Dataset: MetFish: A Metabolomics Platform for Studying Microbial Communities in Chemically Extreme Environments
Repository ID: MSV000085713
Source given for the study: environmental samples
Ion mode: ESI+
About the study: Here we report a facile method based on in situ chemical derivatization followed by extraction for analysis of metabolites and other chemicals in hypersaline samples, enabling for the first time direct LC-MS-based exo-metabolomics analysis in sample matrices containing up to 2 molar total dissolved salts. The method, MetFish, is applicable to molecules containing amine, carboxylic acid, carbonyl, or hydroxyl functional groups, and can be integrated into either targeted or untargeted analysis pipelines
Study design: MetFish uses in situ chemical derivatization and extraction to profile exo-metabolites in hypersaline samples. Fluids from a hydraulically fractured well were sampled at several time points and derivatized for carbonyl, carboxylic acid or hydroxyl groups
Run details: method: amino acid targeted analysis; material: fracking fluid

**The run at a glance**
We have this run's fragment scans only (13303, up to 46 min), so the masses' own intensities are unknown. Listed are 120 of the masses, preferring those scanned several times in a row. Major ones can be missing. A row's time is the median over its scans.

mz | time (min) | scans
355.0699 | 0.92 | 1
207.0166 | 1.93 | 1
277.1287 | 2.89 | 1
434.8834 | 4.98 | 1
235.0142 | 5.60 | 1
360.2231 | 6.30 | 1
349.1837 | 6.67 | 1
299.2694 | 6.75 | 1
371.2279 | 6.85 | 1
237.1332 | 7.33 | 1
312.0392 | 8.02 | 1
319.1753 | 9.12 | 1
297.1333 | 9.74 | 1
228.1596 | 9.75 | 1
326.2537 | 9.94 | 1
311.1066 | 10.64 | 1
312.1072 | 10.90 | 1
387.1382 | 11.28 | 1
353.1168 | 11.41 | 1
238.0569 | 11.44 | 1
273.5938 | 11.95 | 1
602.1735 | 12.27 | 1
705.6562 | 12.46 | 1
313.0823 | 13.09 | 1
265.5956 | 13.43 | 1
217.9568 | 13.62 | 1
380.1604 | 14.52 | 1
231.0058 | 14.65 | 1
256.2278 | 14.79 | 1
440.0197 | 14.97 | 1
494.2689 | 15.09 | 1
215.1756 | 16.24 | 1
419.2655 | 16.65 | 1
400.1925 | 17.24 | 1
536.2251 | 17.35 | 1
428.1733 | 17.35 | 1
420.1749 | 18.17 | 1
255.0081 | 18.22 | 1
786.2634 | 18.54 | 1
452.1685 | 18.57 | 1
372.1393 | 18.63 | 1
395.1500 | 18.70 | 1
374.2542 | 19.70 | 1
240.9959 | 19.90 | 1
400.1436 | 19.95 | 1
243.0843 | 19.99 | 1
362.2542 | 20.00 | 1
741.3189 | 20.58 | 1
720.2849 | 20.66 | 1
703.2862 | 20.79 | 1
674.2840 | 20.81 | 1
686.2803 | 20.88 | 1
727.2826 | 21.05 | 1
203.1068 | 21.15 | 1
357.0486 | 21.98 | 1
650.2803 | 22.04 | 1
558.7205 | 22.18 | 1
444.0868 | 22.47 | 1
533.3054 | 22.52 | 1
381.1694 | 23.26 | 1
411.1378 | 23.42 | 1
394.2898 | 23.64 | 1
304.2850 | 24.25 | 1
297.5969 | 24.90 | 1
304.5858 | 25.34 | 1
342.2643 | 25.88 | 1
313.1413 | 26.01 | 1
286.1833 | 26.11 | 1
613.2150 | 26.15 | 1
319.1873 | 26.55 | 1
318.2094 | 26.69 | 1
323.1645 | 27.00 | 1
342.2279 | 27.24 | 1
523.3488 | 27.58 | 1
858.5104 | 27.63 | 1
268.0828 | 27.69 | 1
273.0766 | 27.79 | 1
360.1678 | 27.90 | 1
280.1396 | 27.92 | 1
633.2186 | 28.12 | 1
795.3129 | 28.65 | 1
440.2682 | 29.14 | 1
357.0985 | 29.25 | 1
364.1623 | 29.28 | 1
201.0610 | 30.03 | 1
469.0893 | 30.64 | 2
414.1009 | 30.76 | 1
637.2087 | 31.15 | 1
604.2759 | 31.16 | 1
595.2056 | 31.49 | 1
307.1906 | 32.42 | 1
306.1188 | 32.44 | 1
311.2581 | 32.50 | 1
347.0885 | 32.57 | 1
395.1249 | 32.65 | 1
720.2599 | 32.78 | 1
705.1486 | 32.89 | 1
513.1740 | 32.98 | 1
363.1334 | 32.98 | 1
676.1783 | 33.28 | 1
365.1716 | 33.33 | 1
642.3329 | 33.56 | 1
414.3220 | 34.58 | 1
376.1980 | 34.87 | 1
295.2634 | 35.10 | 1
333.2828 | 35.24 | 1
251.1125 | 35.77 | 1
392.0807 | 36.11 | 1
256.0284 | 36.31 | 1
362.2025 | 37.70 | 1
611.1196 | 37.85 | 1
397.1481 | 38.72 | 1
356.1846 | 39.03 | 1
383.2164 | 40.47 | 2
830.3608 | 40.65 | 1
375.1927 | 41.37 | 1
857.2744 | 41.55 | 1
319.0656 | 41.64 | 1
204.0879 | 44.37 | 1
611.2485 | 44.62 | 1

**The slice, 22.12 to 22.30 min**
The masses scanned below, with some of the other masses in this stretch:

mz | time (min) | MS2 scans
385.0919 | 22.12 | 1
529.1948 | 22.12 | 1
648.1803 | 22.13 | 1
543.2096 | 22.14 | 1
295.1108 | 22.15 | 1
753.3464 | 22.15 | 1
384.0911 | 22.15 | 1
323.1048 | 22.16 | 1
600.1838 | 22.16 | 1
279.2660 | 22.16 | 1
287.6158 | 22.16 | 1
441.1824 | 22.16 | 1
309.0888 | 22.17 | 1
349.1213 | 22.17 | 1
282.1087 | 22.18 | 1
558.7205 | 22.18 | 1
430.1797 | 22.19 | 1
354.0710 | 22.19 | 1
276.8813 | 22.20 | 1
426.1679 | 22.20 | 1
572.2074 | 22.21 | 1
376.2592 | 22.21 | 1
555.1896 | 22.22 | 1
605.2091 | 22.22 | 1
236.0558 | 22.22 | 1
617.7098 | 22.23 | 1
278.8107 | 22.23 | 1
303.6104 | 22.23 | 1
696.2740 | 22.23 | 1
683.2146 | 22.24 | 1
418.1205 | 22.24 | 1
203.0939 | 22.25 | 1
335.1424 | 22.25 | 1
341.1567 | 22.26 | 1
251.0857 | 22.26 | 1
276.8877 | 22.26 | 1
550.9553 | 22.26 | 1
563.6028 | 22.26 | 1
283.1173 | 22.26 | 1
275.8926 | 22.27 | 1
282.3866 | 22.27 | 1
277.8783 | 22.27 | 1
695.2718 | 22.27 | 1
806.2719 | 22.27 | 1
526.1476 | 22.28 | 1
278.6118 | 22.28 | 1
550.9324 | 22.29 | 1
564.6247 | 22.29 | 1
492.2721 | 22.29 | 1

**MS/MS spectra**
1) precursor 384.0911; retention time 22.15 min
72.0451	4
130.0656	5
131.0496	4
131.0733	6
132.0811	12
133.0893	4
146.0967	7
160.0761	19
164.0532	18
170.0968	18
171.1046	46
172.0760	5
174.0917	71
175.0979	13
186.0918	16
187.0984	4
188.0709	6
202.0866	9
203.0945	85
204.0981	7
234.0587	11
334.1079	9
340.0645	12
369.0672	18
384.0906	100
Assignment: Tentative composition C20H18NO5S+. This ion alone may not settle the call.
Peak assignments:
- 72.0451 C3H6NO+
- 130.0656 C9H8N+
- 131.0496 C9H7O+
- 132.0811 C9H10N+
- 146.0967 C10H12N+
- 160.0761 C10H10NO+
- 164.0532 C9H10NS+
- 172.0760 C11H10NO+
- 186.0918 C12H12NO+
- 188.0709 C11H10NO2+
- 202.0866 C12H12NO2+
- 203.0945 C12H13NO2+•
- 234.0587 C12H12NO2S+
- 334.1079 C20H16NO4+ loss of H2OS
- 340.0645 C18H14NO4S+ loss of C2H4O
- 369.0672 C19H15NO5S+•
- 384.0906 C20H18NO5S+ (precursor)

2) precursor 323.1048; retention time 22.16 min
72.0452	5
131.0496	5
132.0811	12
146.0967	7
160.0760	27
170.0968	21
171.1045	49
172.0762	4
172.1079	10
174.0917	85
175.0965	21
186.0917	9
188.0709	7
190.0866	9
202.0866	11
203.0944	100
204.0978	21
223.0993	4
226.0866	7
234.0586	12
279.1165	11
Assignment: Losses from the precursor: CO2 to 279.1165. Small ions: 146.0967 C10H12N+, 132.0811 C9H10N+.

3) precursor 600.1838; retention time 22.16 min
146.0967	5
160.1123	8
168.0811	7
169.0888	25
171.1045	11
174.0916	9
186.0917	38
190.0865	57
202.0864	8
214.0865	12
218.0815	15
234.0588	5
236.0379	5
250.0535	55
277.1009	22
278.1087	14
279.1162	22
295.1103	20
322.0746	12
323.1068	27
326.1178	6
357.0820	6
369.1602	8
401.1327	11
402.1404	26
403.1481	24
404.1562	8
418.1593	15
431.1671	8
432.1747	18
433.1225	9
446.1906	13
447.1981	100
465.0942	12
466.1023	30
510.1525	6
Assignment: Small ions: 160.1123 C11H14N+, 146.0967 C10H12N+.

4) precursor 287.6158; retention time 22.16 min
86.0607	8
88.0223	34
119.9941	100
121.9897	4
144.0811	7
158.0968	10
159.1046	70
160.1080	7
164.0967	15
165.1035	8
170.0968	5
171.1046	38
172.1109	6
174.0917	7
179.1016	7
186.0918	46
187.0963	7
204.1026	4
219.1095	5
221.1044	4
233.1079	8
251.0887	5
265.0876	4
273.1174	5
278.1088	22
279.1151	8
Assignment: Small ions: 86.0607 C4H8NO+.

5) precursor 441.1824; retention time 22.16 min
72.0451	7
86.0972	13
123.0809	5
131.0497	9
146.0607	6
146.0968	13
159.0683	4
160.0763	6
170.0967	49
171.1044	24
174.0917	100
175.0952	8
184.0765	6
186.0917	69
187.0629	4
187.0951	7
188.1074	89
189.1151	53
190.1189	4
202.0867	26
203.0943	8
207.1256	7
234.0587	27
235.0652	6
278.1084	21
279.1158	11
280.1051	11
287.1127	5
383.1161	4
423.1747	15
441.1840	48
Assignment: Candidate ion formulas, none certain: C17H34N2O7PS+ 0.10. Losses from the precursor: H2O to 423.1747. Small ions: 146.0968 C10H12N+, 86.0972 C5H12N+, 72.0451 C3H6NO+.

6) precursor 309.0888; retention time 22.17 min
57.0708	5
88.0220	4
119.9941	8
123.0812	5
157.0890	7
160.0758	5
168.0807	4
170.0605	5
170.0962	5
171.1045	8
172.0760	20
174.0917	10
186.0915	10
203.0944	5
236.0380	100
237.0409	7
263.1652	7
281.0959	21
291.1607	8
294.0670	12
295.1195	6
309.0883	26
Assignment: Losses from the precursor: CO to 281.0959. Small ions: 57.0708 C4H9+.

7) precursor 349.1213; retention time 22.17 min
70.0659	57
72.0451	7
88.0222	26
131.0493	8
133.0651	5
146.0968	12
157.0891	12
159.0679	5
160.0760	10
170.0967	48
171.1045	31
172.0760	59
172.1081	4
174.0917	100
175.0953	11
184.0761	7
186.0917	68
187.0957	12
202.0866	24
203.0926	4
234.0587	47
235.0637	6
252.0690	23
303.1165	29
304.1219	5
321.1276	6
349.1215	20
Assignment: Tentatively CN(C)c1cccc2c(S(=O)(=O)N3CCCC3C(=O)O)cccc12 or a related isomer (C17H20N2O4S, [M+H]+). Class: Naphthalenes.
Ranked candidates for C17H20N2O4S [M+H]+:
- 36% CN(C)c1cccc2c(S(=O)(=O)N3CCCC3C(=O)O)cccc12
- 64% none of these
Peak assignments:
- 70.0659 C4H8N+
- 72.0451 C3H6NO+
- 88.0222 C3H6NS+
- 131.0493 C9H7O+
- 133.0651 C9H9O+
- 146.0968 C10H12N+
- 157.0891 C11H11N+•
- 160.0760 C10H10NO+
- 172.0760 C11H10NO+
- 184.0761 C12H10NO+
- 186.0917 C12H12NO+
- 202.0866 C12H12NO2+
- 234.0587 C12H12NO2S+
- 303.1165 C16H19N2O2S+ loss of CH2O2
- 321.1276 C16H21N2O3S+ loss of CO
- 349.1215 C17H21N2O4S+ (precursor)

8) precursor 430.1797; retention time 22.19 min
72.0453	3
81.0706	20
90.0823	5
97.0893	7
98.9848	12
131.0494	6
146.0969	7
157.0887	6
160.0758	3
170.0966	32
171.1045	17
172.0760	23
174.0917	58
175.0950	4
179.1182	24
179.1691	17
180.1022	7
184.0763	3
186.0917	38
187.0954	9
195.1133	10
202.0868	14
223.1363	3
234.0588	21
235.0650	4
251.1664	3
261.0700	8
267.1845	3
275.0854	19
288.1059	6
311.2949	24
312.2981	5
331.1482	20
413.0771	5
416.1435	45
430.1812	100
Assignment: Tentative composition C20H29N3NaO4S+. This ion alone may not settle the call.
Peak assignments:
- 72.0453 C3H6NO+
- 81.0706 C6H9+
- 131.0494 C9H7O+
- 146.0969 C10H12N+
- 157.0887 C11H11N+•
- 160.0758 C10H10NO+
- 172.0760 C11H10NO+
- 179.1182 C10H15N2O+
- 180.1022 C10H14NO2+
- 186.0917 C12H12NO+
- 195.1133 C10H15N2O2+
- 202.0868 C12H12NO2+
- 234.0588 C12H12NO2S+
- 251.1664 C15H23O3+
- 261.0700 C13H13N2O2S+
- 267.1845 C16H24N2Na+
- 275.0854 C14H15N2O2S+
- 288.1059 C16H18NO2S+
- 430.1812 C20H29N3NaO4S+ (precursor)

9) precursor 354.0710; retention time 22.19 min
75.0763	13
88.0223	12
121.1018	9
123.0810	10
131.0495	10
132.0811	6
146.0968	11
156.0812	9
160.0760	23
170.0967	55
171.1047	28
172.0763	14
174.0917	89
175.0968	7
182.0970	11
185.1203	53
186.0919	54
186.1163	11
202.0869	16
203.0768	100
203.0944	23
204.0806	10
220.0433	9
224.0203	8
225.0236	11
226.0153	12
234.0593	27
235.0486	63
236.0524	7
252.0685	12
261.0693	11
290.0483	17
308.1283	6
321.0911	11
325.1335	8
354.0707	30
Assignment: Probably not a sample metabolite as such: calcium adduct ion, CaC17H18N2O2S+.

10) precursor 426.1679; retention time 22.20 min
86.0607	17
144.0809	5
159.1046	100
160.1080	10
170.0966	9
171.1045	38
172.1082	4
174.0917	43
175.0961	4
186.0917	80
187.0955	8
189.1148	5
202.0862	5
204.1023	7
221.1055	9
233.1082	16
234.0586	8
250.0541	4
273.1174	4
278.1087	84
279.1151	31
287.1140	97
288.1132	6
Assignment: Small ions: 86.0607 C4H8NO+.

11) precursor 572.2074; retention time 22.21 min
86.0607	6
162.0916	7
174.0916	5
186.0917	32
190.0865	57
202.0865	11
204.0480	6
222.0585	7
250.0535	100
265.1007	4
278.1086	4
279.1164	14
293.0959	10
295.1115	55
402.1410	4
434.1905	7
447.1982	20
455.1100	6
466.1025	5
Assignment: Candidate ion formulas, none certain: C28H34N3O8S+ 0.12. Small ions: 86.0607 C4H8NO+.

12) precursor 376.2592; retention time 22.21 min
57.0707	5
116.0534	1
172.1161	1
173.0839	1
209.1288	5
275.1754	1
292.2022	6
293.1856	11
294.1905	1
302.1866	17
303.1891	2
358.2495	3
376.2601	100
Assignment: [M+H]+ of C21H33N3O3, probably CC(C)(C)C(=O)Nc1cc(NC(=O)C(C)(C)C)cc(NC(=O)C(C)(C)C)c1. Class: Benzene and substituted derivatives.
Ranked candidates for C21H33N3O3 [M+H]+:
- 76% CC(C)(C)C(=O)Nc1cc(NC(=O)C(C)(C)C)cc(NC(=O)C(C)(C)C)c1
- 24% none of these
Peak assignments:
- 57.0707 C4H9+
- 209.1288 C11H17N2O2+
- 292.2022 C16H26N3O2+ loss of C5H8O
- 302.1866 C17H24N3O2+ loss of C4H10O
- 358.2495 C21H32N3O2+ loss of H2O
- 376.2601 C21H34N3O3+ (precursor)

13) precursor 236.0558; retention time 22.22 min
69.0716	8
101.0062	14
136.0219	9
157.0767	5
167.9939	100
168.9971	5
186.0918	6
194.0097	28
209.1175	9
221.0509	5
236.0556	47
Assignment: Candidate ion formulas, none certain: C11H10NO5+ 0.43; C12H14NS2+ 0.14. Losses from the precursor: C3H6 to 194.0097, C5H8 to 167.9939.

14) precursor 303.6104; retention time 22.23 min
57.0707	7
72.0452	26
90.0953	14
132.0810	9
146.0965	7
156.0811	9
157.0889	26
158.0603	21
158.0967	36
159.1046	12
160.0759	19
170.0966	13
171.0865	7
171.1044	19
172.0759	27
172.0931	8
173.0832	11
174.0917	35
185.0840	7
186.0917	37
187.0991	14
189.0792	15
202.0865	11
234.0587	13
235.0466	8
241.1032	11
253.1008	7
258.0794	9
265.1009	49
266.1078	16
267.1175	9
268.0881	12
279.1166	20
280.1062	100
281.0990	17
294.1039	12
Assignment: Small ions: 72.0452 C3H6NO+, 57.0707 C4H9+.

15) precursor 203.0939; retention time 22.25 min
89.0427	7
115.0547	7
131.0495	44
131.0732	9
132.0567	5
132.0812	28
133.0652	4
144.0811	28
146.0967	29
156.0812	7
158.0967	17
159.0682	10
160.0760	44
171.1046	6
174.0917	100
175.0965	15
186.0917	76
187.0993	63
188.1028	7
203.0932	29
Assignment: Small ions: 158.0967 C11H12N+, 156.0812 C11H10N+, 146.0967 C10H12N+, 144.0811 C10H10N+, 132.0812 C9H10N+.

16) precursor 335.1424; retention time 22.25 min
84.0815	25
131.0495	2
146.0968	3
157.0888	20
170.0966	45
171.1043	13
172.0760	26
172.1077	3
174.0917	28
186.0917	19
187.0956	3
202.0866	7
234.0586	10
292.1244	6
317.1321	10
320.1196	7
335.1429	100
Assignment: Tentatively 1-[5-(dimethylamino)naphthalen-1-yl]sulfonylpiperidin-3-ol, CN(C)c1cccc2c(S(=O)(=O)N3CCCC(O)C3)cccc12 or a related isomer (C17H22N2O3S, [M+H]+).
Ranked candidates for C17H22N2O3S [M+H]+:
- 41% 1-[5-(dimethylamino)naphthalen-1-yl]sulfonylpiperidin-3-ol, CN(C)c1cccc2c(S(=O)(=O)N3CCCC(O)C3)cccc12
- 17% 1-[5-(dimethylamino)naphthalen-1-yl]sulfonylpiperidin-4-ol, CN(C)c1cccc2c(S(=O)(=O)N3CCC(O)CC3)cccc12
- 4% CN(C)c1cccc2c(S(=O)(=O)N3CCCC3CO)cccc12
- 38% none of these
Peak assignments:
- 84.0815 C5H10N+
- 131.0495 C9H7O+
- 146.0968 C10H12N+
- 157.0888 C11H11N+•
- 172.0760 C11H10NO+
- 186.0917 C12H12NO+
- 202.0866 C12H12NO2+
- 234.0586 C12H12NO2S+
- 292.1244 C15H20N2O2S+•
- 317.1321 C17H21N2O2S+ loss of H2O
- 320.1196 C16H20N2O3S+•
- 335.1429 C17H23N2O3S+ (precursor)

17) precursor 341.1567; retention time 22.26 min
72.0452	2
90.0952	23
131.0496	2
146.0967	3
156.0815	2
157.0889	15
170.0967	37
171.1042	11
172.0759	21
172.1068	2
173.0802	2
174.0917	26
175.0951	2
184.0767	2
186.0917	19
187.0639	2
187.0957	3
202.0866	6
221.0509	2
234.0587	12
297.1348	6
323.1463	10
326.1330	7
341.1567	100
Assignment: Losses from the precursor: H2O to 323.1463.

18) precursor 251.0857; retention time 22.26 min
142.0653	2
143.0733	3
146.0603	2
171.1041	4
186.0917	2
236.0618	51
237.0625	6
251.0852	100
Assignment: [M+H]+ of C12H14N2O2S: Dansylamide, CN(C)c1cccc2c(S(N)(=O)=O)cccc12, or an isomer much like it. Class: Naphthalenes.
Ranked candidates for C12H14N2O2S [M+H]+:
- 47% Dansylamide, CN(C)c1cccc2c(S(N)(=O)=O)cccc12
- 53% none of these
Peak assignments:
- 142.0653 C10H8N+
- 146.0603 C9H8NO+
- 186.0917 C12H12NO+ loss of H3NOS
- 236.0618 C11H12N2O2S+•
- 251.0852 C12H15N2O2S+ (precursor)

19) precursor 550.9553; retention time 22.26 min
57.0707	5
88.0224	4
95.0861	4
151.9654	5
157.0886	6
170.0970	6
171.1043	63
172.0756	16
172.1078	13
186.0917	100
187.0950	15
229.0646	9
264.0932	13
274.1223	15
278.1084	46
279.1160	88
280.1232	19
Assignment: Small ions: 57.0707 C4H9+.

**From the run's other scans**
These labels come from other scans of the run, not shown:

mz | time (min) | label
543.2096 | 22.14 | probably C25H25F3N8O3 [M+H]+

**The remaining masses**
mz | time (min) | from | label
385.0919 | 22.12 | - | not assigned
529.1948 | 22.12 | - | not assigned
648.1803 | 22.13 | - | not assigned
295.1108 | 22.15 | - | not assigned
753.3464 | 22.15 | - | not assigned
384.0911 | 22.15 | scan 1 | tentatively C20H18NO5S+
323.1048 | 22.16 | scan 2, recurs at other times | not assigned (perhaps background, or a peak's tail)
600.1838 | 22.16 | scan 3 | not assigned
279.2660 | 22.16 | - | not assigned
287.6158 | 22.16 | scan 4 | not assigned
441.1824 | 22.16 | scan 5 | not assigned
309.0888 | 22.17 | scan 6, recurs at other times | not assigned (perhaps background, or a peak's tail)
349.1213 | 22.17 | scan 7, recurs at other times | tentatively CN(C)c1cccc2c(S(=O)(=O)N3CCCC3C(=O)O)cccc12 or an isomer, C17H20N2O4S [M+H]+ (perhaps background, or a peak's tail)
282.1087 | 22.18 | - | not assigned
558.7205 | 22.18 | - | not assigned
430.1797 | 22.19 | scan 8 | tentatively C20H29N3NaO4S+
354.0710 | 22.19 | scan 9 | probably a calcium adduct ion
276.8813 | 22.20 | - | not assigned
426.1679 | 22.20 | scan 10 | not assigned
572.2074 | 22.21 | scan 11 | not assigned
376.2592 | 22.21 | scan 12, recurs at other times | likely CC(C)(C)C(=O)Nc1cc(NC(=O)C(C)(C)C)cc(NC(=O)C(C)(C)C)c1, C21H33N3O3 [M+H]+, usually a lab contaminant (perhaps background, or a peak's tail)
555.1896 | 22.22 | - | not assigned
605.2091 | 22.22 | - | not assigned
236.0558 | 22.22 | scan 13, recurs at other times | not assigned (perhaps background, or a peak's tail)
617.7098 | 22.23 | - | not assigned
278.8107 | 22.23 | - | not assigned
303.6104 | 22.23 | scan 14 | not assigned
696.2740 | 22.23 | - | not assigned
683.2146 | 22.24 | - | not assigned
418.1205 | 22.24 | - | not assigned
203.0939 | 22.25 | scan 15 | not assigned
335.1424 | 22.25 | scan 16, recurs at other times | tentatively 1-[5-(dimethylamino)naphthalen-1-yl]sulfonylpiperidin-3-ol or an isomer, C17H22N2O3S [M+H]+ (perhaps background, or a peak's tail)
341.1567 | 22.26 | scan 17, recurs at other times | not assigned (perhaps background, or a peak's tail)
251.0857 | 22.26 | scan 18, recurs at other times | Dansylamide or an isomer, C12H14N2O2S [M+H]+ (perhaps background, or a peak's tail)
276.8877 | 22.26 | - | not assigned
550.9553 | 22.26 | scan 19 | not assigned
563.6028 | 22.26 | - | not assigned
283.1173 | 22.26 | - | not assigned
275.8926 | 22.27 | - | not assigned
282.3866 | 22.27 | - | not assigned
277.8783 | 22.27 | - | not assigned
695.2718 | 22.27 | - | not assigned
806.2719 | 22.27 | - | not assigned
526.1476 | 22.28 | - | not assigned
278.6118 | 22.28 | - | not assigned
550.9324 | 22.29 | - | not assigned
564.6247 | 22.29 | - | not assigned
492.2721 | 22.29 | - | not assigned